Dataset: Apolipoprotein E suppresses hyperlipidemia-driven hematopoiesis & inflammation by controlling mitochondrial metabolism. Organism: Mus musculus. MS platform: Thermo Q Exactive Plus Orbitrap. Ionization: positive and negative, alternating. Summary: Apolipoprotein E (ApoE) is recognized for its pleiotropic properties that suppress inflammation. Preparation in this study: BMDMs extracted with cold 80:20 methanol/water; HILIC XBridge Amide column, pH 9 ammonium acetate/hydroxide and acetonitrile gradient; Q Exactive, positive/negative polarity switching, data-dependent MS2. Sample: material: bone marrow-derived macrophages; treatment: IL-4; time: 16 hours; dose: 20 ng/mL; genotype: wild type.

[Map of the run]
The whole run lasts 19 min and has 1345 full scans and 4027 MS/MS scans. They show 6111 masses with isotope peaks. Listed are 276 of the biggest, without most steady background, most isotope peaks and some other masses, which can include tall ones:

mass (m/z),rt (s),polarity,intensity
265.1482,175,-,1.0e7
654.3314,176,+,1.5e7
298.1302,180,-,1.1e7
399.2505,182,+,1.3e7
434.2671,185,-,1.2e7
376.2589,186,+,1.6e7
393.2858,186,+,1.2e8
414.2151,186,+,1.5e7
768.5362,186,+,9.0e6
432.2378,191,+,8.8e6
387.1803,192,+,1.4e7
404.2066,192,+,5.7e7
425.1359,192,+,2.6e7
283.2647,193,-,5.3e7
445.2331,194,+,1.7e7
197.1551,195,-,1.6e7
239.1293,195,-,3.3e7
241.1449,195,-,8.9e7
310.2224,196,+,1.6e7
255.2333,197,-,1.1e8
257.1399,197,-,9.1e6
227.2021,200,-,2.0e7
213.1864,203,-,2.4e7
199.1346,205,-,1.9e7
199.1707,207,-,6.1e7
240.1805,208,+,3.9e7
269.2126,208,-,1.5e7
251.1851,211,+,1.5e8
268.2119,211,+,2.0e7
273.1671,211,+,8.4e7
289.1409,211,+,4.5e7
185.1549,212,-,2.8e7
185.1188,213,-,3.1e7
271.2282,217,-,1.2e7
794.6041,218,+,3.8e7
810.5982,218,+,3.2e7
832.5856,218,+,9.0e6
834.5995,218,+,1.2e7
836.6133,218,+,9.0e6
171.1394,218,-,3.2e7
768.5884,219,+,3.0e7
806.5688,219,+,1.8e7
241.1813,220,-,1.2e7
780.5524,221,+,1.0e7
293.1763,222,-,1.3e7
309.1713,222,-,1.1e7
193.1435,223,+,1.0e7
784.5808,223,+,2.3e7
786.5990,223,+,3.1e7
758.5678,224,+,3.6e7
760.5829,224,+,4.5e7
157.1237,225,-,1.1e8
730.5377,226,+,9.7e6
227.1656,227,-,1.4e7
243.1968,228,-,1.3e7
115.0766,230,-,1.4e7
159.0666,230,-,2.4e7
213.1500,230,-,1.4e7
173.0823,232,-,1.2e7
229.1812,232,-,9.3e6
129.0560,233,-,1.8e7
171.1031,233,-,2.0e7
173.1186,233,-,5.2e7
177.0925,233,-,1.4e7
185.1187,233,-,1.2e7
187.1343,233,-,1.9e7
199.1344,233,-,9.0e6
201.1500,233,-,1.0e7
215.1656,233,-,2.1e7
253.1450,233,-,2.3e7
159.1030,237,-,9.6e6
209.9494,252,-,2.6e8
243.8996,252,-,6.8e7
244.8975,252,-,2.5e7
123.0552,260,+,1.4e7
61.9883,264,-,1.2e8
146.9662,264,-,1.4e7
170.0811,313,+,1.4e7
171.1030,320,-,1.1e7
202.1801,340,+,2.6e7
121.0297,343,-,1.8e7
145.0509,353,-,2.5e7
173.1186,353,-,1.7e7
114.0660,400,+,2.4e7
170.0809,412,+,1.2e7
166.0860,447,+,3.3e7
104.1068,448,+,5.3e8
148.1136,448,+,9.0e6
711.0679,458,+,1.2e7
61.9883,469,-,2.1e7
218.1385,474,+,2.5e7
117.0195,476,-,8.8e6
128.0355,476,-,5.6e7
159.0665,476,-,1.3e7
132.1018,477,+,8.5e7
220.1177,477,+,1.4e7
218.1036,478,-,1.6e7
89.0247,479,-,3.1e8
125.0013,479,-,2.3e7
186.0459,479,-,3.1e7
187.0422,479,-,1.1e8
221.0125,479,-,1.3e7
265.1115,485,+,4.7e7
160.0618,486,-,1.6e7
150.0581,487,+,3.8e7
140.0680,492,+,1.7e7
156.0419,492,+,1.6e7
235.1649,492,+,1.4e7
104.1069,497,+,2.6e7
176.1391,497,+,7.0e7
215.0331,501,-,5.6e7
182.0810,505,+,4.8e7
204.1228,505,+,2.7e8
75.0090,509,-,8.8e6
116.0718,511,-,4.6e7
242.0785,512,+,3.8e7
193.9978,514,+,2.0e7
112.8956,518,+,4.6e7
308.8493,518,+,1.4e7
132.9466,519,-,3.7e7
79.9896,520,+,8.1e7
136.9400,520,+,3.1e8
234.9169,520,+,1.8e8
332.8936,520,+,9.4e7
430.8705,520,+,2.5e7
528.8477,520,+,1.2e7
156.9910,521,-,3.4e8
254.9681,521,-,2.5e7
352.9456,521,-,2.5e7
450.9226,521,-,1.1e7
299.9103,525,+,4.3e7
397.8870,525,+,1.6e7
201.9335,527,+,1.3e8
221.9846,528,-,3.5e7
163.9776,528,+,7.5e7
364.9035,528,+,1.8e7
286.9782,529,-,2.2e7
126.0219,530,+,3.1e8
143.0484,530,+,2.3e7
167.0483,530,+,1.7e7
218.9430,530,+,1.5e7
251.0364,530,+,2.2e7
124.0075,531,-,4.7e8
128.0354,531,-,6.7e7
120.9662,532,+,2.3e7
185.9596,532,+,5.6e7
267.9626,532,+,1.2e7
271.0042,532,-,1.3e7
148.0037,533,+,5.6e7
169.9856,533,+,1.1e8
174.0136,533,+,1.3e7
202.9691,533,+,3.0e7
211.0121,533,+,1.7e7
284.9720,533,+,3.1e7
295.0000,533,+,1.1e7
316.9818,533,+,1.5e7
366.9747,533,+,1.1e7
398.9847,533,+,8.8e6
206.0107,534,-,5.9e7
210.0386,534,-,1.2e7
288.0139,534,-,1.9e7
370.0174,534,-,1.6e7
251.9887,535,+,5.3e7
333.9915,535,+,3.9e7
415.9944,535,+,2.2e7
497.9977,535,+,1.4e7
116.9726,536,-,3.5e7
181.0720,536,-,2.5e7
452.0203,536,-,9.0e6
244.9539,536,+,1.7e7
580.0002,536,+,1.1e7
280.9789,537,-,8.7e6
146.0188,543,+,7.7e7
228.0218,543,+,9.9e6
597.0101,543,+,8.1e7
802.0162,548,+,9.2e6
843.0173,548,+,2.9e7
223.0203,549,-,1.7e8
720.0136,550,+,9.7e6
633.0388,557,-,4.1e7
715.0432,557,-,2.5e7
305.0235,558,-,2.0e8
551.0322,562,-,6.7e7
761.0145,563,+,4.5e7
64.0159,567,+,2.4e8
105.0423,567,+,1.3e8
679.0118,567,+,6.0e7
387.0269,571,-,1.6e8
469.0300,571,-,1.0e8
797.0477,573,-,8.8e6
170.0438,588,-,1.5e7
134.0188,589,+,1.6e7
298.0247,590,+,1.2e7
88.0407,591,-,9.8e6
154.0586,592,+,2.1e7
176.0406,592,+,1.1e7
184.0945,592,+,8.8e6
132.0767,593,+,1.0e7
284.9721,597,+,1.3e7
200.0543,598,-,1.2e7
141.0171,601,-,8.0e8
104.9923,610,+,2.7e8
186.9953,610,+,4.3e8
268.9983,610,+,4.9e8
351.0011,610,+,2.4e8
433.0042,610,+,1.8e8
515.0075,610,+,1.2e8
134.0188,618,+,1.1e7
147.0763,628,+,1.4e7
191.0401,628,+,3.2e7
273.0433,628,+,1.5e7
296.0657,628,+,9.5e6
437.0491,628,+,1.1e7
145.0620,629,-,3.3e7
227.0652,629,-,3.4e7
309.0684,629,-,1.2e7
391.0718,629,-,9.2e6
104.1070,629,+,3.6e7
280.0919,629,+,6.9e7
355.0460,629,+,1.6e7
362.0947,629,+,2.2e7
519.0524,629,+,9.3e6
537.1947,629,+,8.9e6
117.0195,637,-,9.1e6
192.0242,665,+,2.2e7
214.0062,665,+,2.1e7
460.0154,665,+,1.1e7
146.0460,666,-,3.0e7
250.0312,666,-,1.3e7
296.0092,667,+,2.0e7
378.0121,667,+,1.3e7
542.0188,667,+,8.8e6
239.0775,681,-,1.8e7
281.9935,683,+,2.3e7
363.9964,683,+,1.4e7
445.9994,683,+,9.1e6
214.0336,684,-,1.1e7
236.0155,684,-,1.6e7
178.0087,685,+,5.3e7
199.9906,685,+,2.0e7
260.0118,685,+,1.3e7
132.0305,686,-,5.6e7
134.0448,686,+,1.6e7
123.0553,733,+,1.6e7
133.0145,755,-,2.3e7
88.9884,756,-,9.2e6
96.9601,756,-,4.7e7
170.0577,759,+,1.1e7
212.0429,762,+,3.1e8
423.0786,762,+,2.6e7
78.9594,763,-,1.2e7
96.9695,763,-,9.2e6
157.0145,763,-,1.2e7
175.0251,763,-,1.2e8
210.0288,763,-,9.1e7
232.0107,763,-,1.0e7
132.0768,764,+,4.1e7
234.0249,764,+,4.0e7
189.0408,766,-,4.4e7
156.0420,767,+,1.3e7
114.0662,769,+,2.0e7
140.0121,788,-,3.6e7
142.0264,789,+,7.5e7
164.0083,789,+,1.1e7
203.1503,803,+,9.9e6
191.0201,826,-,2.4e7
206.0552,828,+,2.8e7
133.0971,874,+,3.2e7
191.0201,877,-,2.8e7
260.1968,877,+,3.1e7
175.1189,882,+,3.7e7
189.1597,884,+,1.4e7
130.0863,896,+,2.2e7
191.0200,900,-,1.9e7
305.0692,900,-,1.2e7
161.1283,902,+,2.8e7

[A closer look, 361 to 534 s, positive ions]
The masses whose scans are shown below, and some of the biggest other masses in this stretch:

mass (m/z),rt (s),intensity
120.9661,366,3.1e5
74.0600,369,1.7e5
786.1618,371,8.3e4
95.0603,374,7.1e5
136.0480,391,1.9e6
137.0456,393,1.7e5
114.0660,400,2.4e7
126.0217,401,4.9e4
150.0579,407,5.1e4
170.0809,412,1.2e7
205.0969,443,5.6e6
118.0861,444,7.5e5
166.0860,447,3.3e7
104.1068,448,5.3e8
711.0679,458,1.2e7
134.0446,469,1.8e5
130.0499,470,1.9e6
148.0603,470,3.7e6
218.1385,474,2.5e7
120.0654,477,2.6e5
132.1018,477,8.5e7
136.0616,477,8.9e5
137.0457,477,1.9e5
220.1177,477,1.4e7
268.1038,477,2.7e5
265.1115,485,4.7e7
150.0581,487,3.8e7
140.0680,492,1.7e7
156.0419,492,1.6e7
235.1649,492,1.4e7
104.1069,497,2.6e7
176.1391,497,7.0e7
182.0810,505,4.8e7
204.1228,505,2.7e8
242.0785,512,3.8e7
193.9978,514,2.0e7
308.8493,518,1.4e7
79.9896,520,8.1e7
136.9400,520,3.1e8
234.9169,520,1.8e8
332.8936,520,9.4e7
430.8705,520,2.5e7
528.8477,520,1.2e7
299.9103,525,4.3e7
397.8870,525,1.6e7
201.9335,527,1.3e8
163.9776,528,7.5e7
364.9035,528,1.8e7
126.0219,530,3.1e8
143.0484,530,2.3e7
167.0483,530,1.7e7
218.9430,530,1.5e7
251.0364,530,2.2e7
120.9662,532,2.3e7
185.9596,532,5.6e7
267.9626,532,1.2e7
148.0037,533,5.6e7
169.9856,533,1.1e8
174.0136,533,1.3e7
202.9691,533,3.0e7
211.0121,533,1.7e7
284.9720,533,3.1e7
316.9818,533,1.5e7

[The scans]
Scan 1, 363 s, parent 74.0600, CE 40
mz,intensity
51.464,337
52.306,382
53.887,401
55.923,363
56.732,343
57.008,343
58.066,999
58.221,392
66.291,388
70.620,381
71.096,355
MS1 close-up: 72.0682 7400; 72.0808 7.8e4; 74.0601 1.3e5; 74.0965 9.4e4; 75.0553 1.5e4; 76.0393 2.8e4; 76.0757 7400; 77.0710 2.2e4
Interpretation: Composition C3H8NO+; not identified further. Much of the strong signal is not assigned to this ion.

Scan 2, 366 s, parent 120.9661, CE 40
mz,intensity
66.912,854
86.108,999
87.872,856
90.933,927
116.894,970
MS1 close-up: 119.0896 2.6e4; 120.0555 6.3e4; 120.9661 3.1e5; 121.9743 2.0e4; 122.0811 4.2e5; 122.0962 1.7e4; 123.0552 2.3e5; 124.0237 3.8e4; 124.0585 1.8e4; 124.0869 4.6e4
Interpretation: Reads as inorganic or metal-containing ion.

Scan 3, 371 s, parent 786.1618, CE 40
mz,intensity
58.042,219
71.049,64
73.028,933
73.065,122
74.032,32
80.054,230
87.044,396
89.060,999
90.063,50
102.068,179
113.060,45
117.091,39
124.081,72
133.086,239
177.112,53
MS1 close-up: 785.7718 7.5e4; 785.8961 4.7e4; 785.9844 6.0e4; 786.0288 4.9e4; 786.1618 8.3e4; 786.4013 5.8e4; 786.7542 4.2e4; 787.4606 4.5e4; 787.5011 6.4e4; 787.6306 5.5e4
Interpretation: Small ions: 89.060 C4H9O2+, 87.044 C4H7O2+, 73.028 C3H5O2+. Possible markers: 89.060 (polyethylene glycol unit). The spectrum may be mixed.

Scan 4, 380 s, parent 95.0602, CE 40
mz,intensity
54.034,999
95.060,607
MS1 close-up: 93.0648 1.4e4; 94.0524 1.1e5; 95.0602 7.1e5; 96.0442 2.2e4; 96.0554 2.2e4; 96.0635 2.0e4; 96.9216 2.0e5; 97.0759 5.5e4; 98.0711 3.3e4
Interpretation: Composition C5H7N2+; not identified further. A better scan would help confirm this.
Peak formulas, by exact mass: 54.034 C3H4N+ (C2H3N lost); 95.060 C5H7N2+ precursor

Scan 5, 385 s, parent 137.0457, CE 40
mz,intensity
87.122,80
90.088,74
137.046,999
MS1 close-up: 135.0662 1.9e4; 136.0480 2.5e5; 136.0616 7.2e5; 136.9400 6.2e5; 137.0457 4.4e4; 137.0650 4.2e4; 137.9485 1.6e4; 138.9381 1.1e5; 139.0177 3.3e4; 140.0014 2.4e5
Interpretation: Composition C5H5N4O+; not identified further. A better scan would help confirm this. The spectrum may be mixed.

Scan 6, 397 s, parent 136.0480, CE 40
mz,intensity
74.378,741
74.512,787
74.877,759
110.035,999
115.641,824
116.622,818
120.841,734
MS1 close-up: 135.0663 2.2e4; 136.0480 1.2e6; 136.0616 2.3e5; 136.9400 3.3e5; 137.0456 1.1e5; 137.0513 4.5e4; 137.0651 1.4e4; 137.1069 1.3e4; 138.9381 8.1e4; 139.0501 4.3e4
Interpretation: Composition C4H7N3NaO+; not identified further. This ion alone may not settle the call. Much of the strong signal is not assigned to this ion.

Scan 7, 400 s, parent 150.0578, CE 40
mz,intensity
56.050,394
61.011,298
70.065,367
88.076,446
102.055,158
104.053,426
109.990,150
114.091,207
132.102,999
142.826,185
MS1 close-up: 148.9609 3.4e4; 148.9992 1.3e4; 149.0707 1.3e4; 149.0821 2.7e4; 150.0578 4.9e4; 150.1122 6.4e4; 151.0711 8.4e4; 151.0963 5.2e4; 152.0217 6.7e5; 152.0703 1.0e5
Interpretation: Composition C5H12NO2S+; not identified further. The spectrum may be mixed.
Peak formulas, by exact mass: 56.050 C3H6N+ (C2H6O2S lost); 61.011 C2H5S+ (C3H7NO2 lost); 70.065 C4H8N+ (CH4O2S lost); 88.076 C4H10NO+ (CH2OS lost); 102.055 C4H8NO2+ (CH4S lost); 104.053 C4H10NS+ (CH2O2 lost)

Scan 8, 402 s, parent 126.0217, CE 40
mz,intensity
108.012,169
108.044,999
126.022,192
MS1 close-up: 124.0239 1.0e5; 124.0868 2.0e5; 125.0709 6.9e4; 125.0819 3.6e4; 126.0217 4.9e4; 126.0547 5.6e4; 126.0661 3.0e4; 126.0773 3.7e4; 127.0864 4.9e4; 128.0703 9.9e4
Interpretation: Tentative composition C2H8NO3S+. The spectrum may be mixed.

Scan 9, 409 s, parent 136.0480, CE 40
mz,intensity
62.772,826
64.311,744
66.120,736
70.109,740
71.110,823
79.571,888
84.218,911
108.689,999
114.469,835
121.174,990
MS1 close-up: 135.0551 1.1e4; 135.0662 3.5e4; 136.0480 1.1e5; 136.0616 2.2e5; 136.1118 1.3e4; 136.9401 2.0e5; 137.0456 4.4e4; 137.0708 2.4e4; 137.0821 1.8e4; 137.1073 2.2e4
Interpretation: Tentative composition C4H7N3NaO+. This ion alone may not settle the call. Much of the strong signal is not assigned to this ion. The spectrum may be mixed.

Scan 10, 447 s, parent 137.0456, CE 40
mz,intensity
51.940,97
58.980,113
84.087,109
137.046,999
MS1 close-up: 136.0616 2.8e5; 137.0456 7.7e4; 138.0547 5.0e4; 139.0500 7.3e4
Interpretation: Tentative composition C5H5N4O+.

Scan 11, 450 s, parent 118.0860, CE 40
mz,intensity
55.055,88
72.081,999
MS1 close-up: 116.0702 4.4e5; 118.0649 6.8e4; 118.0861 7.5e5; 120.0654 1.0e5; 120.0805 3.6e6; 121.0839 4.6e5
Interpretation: Composition C5H12NO2+; not identified further. Class: Carboxylic acids and derivatives.
Peak formulas, by exact mass: 55.055 C4H7+ (CH5NO2 lost); 72.081 C4H10N+ (CH2O2 lost)

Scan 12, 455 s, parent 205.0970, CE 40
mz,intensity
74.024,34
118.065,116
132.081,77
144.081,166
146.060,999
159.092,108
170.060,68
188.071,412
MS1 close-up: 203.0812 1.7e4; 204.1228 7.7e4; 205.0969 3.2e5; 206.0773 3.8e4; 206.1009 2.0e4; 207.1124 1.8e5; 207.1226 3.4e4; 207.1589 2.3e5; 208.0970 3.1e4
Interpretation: Level 2: Tryptophan | C11H12N2O2 | [M+H]+ | NC(Cc1c[nH]c2ccccc12)C(=O)O.
Peak formulas, by exact mass: 74.024 C2H4NO2+; 118.065 C8H8N+ (*c1c[nH]c2ccccc12); 132.081 C9H10N+ (*Cc1c[nH]c2ccccc12); 144.081 C10H10N+ (CH3NO2 lost); 146.060 C9H8NO+ (C2H5NO lost); 159.092 C10H11N2+ tryptophan immonium; 170.060 C11H8NO+ (H2O + NH3 lost); 188.071 C11H10NO2+ (NH3 lost)

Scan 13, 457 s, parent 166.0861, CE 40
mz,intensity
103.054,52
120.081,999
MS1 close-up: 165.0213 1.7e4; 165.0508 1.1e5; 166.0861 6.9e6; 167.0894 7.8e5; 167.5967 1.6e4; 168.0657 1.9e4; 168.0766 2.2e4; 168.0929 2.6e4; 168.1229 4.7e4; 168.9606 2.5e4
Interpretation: Phenylalanine, C9H11NO2, [M+H]+, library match (level 2). SMILES NC(Cc1ccccc1)C(=O)O.
Peak formulas, by exact mass: 103.054 C8H7+ (CH5NO2 lost); 120.081 C8H10N+ (CH2O2 lost)

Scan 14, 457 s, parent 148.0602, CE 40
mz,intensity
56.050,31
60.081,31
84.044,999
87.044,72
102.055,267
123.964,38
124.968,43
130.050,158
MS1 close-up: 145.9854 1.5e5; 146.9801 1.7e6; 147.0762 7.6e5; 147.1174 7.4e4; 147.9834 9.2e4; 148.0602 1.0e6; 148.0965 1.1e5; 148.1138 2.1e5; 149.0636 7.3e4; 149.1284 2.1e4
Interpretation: C5H9NO4, seen as [M+H]+. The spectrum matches glutamic acid, NC(CCC(=O)O)C(=O)O (MSI level 2).
Peak formulas, by exact mass: 56.050 C3H6N+ (C2H4O4 lost); 84.044 C4H6NO+ (CH2O2 + H2O lost); 102.055 C4H8NO2+ (CH2O2 lost); 130.050 C5H8NO3+ (H2O lost)

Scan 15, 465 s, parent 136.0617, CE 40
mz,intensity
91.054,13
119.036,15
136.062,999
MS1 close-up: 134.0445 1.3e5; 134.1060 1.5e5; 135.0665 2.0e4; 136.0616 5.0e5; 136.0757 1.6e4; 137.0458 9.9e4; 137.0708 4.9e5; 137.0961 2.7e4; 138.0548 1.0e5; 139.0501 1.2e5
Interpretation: Composition C5H6N5+; not identified further.
Peak formulas, by exact mass: 119.036 C5H3N4+ (NH3 lost); 136.062 C5H6N5+ precursor

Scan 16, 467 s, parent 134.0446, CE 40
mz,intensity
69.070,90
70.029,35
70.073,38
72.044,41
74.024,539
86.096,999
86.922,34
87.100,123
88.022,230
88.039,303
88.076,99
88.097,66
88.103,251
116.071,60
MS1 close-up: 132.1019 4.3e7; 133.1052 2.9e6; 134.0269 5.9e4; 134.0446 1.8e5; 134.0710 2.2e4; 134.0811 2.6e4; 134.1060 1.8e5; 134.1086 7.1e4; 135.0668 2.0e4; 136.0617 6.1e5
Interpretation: Composition C4H8NO4+; not identified further. Much of the strong signal is not assigned to this ion. The spectrum may be mixed.

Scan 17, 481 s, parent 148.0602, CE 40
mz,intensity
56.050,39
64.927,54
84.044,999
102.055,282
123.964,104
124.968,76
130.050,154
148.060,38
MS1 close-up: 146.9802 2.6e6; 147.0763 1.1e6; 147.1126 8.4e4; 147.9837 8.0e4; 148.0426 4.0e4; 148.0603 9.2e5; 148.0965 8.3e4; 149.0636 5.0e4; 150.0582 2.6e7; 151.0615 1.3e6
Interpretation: [M+H]+ of glutamic acid (C5H9NO4); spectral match. NC(CCC(=O)O)C(=O)O A positional isomer or stereoisomer could give the same spectrum.
Peak formulas, by exact mass: 56.050 C3H6N+ (C2H4O4 lost); 84.044 C4H6NO+ (CH2O2 + H2O lost); 102.055 C4H8NO2+ (CH2O2 lost); 130.050 C5H8NO3+ (H2O lost); 148.060 C5H10NO4+ precursor

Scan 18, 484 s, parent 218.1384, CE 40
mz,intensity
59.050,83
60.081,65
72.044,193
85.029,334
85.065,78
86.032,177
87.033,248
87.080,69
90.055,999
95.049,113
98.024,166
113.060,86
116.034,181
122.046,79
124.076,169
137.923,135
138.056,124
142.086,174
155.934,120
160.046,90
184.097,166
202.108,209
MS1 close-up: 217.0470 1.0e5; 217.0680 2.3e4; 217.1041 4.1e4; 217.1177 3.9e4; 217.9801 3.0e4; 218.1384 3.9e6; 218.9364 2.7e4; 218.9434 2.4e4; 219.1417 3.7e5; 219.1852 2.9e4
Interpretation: Composition C10H20NO4+; not identified further.
Peak formulas, by exact mass: 59.050 C3H7O+; 60.081 C3H10N+; 72.044 C3H6NO+; 85.029 C4H5O2+; 85.065 C5H9O+; 87.080 C5H11O+; 90.055 C3H8NO2+; 95.049 C6H7O+; 98.024 C4H4NO2+; 113.060 C6H9O2+; 116.034 C4H6NO3+; 124.076 C7H10NO+; 138.056 C7H8NO2+; 142.086 C7H12NO2+ (C3H8O2 lost); 184.097 C9H14NO3+; 202.108 C9H16NO4+ (CH4 lost)

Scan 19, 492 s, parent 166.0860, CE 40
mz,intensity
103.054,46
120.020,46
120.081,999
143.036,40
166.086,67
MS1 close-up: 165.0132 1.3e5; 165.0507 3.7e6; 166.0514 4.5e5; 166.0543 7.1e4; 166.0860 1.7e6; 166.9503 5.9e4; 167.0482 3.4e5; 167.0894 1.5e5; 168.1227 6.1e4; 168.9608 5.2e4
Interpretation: [M+H]+, C9H11NO2, NC(Cc1ccccc1)C(=O)O, Phenylalanine [level 2].
Peak formulas, by exact mass: 103.054 C8H7+ (CH5NO2 lost); 120.081 C8H10N+ (CH2O2 lost); 166.086 C9H12NO2+ precursor

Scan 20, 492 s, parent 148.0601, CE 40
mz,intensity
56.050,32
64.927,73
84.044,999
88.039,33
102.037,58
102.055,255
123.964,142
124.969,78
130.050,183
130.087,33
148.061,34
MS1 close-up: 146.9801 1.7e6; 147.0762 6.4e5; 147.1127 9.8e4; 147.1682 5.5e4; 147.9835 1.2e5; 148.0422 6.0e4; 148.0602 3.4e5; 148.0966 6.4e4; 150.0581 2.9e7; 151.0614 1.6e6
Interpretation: [M+H]+ of glutamic acid (C5H9NO4); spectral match. NC(CCC(=O)O)C(=O)O.
Peak formulas, by exact mass: 56.050 C3H6N+ (C2H4O4 lost); 84.044 C4H6NO+ (CH2O2 + H2O lost); 102.055 C4H8NO2+ (CH2O2 lost); 130.050 C5H8NO3+ (H2O lost); 148.061 C5H10NO4+ precursor

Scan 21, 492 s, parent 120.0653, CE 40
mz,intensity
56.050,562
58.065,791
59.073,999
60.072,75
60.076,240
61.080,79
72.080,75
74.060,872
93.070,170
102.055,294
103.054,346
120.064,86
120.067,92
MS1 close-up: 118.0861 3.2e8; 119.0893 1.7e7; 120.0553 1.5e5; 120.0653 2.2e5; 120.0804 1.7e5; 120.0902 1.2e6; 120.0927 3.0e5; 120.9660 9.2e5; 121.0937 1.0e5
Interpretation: Likely formula C4H9NO3 ([M+H]+, ion C4H10NO3+). The spectrum may be mixed.
Peak formulas, by exact mass: 56.050 C3H6N+ (CH2O2 + H2O lost); 58.065 C3H8N+ (CH2O3 lost); 74.060 C3H8NO+ (CH2O2 lost); 102.055 C4H8NO2+ (H2O lost); 120.067 C4H10NO3+ precursor
Structure candidates for C4H9NO3 [M+H]+, most likely first: threonine, CC(O)C(N)C(=O)O, p=0.35; N-Methylserine, CNC(CO)C(=O)O, p=0.04; none of these, p=0.61

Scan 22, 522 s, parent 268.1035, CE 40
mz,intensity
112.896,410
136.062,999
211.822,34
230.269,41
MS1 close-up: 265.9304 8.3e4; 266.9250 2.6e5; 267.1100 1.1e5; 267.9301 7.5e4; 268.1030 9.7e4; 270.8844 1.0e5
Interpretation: Composition C10H14N5O4+; not identified further.
Peak formulas, by exact mass: 136.062 C5H6N5+
Structure candidates for C10H13N5O4 [M+H]+, most likely first: Adenosine, Nc1ncnc2c1ncn2C1OC(CO)C(O)C1O, p=0.27; 2-(hydroxymethyl)-5-(2-imino-1H-purin-9-yl)oxolane-3,4-diol, N=c1nc2c(c[nH]1)ncn2C1OC(CO)C(O)C1O, p=0.04; 2-(6-aminopurin-9-yl)oxane-3,4,5-triol, Nc1ncnc2c1ncn2C1OCC(O)C(O)C1O, p=0.03; none of these, p=0.66

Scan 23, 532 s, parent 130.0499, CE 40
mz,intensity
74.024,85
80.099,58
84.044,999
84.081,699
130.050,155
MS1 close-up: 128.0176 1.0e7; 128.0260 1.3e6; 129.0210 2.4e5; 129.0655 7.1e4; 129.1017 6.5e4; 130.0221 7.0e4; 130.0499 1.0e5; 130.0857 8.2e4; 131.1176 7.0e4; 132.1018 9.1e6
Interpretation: This mass peaks at the same time as that of scan 14, and the two masses fit one molecule, C5H9NO4, as [M+H]+ there and [M+H-H2O]+ here. So this ion is probably C5H8NO3+.
Peak formulas, by exact mass: 74.024 C2H4NO2+ (C3H4O lost); 84.044 C4H6NO+ (CH2O2 lost); 130.050 C5H8NO3+ precursor
Structure candidates for C5H7NO3 [M+H]+, most likely first: Pyroglutamic acid, O=C1CCC(C(=O)O)N1, p=0.27; none of these, p=0.73

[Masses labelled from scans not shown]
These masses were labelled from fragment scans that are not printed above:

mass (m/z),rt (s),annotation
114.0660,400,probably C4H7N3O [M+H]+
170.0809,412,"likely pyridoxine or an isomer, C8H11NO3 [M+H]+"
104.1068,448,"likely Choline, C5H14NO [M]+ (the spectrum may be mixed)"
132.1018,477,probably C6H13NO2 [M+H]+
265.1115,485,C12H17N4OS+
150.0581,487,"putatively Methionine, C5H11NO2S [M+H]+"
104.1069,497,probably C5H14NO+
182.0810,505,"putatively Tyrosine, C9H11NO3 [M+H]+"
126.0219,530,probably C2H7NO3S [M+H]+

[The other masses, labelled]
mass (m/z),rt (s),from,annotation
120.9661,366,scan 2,probably an inorganic or metal-containing ion
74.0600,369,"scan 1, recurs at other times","probably C3H8NO+ (the spectrum may be mixed) (perhaps background, or a peak's tail)"
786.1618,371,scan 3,no label
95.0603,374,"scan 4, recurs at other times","probably C5H7N2+ (perhaps background, or a peak's tail)"
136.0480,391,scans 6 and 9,probably C4H7N3NaO+ (the spectrum may be mixed)
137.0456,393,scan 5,probably C5H5N4O+ (the spectrum may be mixed)
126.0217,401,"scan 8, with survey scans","probably an isotope peak of 124.0238, and not the ion that its scan alone suggests"
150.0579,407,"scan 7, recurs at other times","C5H12NO2S+ (the spectrum may be mixed) (perhaps background, or a peak's tail)"
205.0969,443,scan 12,"putatively Tryptophan, C11H12N2O2 [M+H]+"
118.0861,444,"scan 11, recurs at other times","C5H12NO2+ (perhaps background, or a peak's tail)"
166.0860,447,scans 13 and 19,"putatively Phenylalanine, C9H11NO2 [M+H]+"
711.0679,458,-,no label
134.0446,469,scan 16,probably C4H8NO4+ (the spectrum may be mixed)
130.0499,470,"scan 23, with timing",probably [M+H-H2O]+ of the molecule that gives 148.0603 (putatively glutamic acid)
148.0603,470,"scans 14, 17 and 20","putatively glutamic acid, C5H9NO4 [M+H]+"
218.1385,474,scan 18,C10H20NO4+
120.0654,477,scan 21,probably C4H9NO3 [M+H]+ (the spectrum may be mixed)
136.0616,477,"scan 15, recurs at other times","C5H6N5+ (perhaps background, or a peak's tail)"
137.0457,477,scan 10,tentatively C5H5N4O+
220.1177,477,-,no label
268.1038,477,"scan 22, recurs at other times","C10H14N5O4+ (perhaps background, or a peak's tail)"
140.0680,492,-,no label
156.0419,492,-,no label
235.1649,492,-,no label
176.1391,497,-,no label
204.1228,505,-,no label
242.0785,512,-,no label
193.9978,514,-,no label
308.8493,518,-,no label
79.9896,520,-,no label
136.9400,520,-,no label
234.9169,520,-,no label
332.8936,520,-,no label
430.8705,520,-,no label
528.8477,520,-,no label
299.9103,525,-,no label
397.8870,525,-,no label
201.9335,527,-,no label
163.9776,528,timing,probably [M+K]+ of the molecule that gives 126.0219 (C2H7NO3S)
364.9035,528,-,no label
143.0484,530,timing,probably [M+NH4]+ of the molecule that gives 126.0219 (C2H7NO3S)
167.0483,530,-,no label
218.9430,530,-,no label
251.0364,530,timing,probably [2M+H]+ of the molecule that gives 126.0219 (C2H7NO3S)
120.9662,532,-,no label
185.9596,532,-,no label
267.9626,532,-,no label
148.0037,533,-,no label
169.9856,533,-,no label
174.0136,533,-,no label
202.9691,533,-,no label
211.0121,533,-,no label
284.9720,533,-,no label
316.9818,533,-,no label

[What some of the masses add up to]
- At 470 s, 2 masses probably come from one molecule, putatively glutamic acid (C5H9NO4): 148.0603 [M+H]+ and 130.0499 [M+H-H2O]+.
- At 530 s, 4 masses probably come from one molecule, C2H7NO3S: 126.0219 [M+H]+, 143.0484 [M+NH4]+, 163.9776 [M+K]+ and 251.0364 [2M+H]+.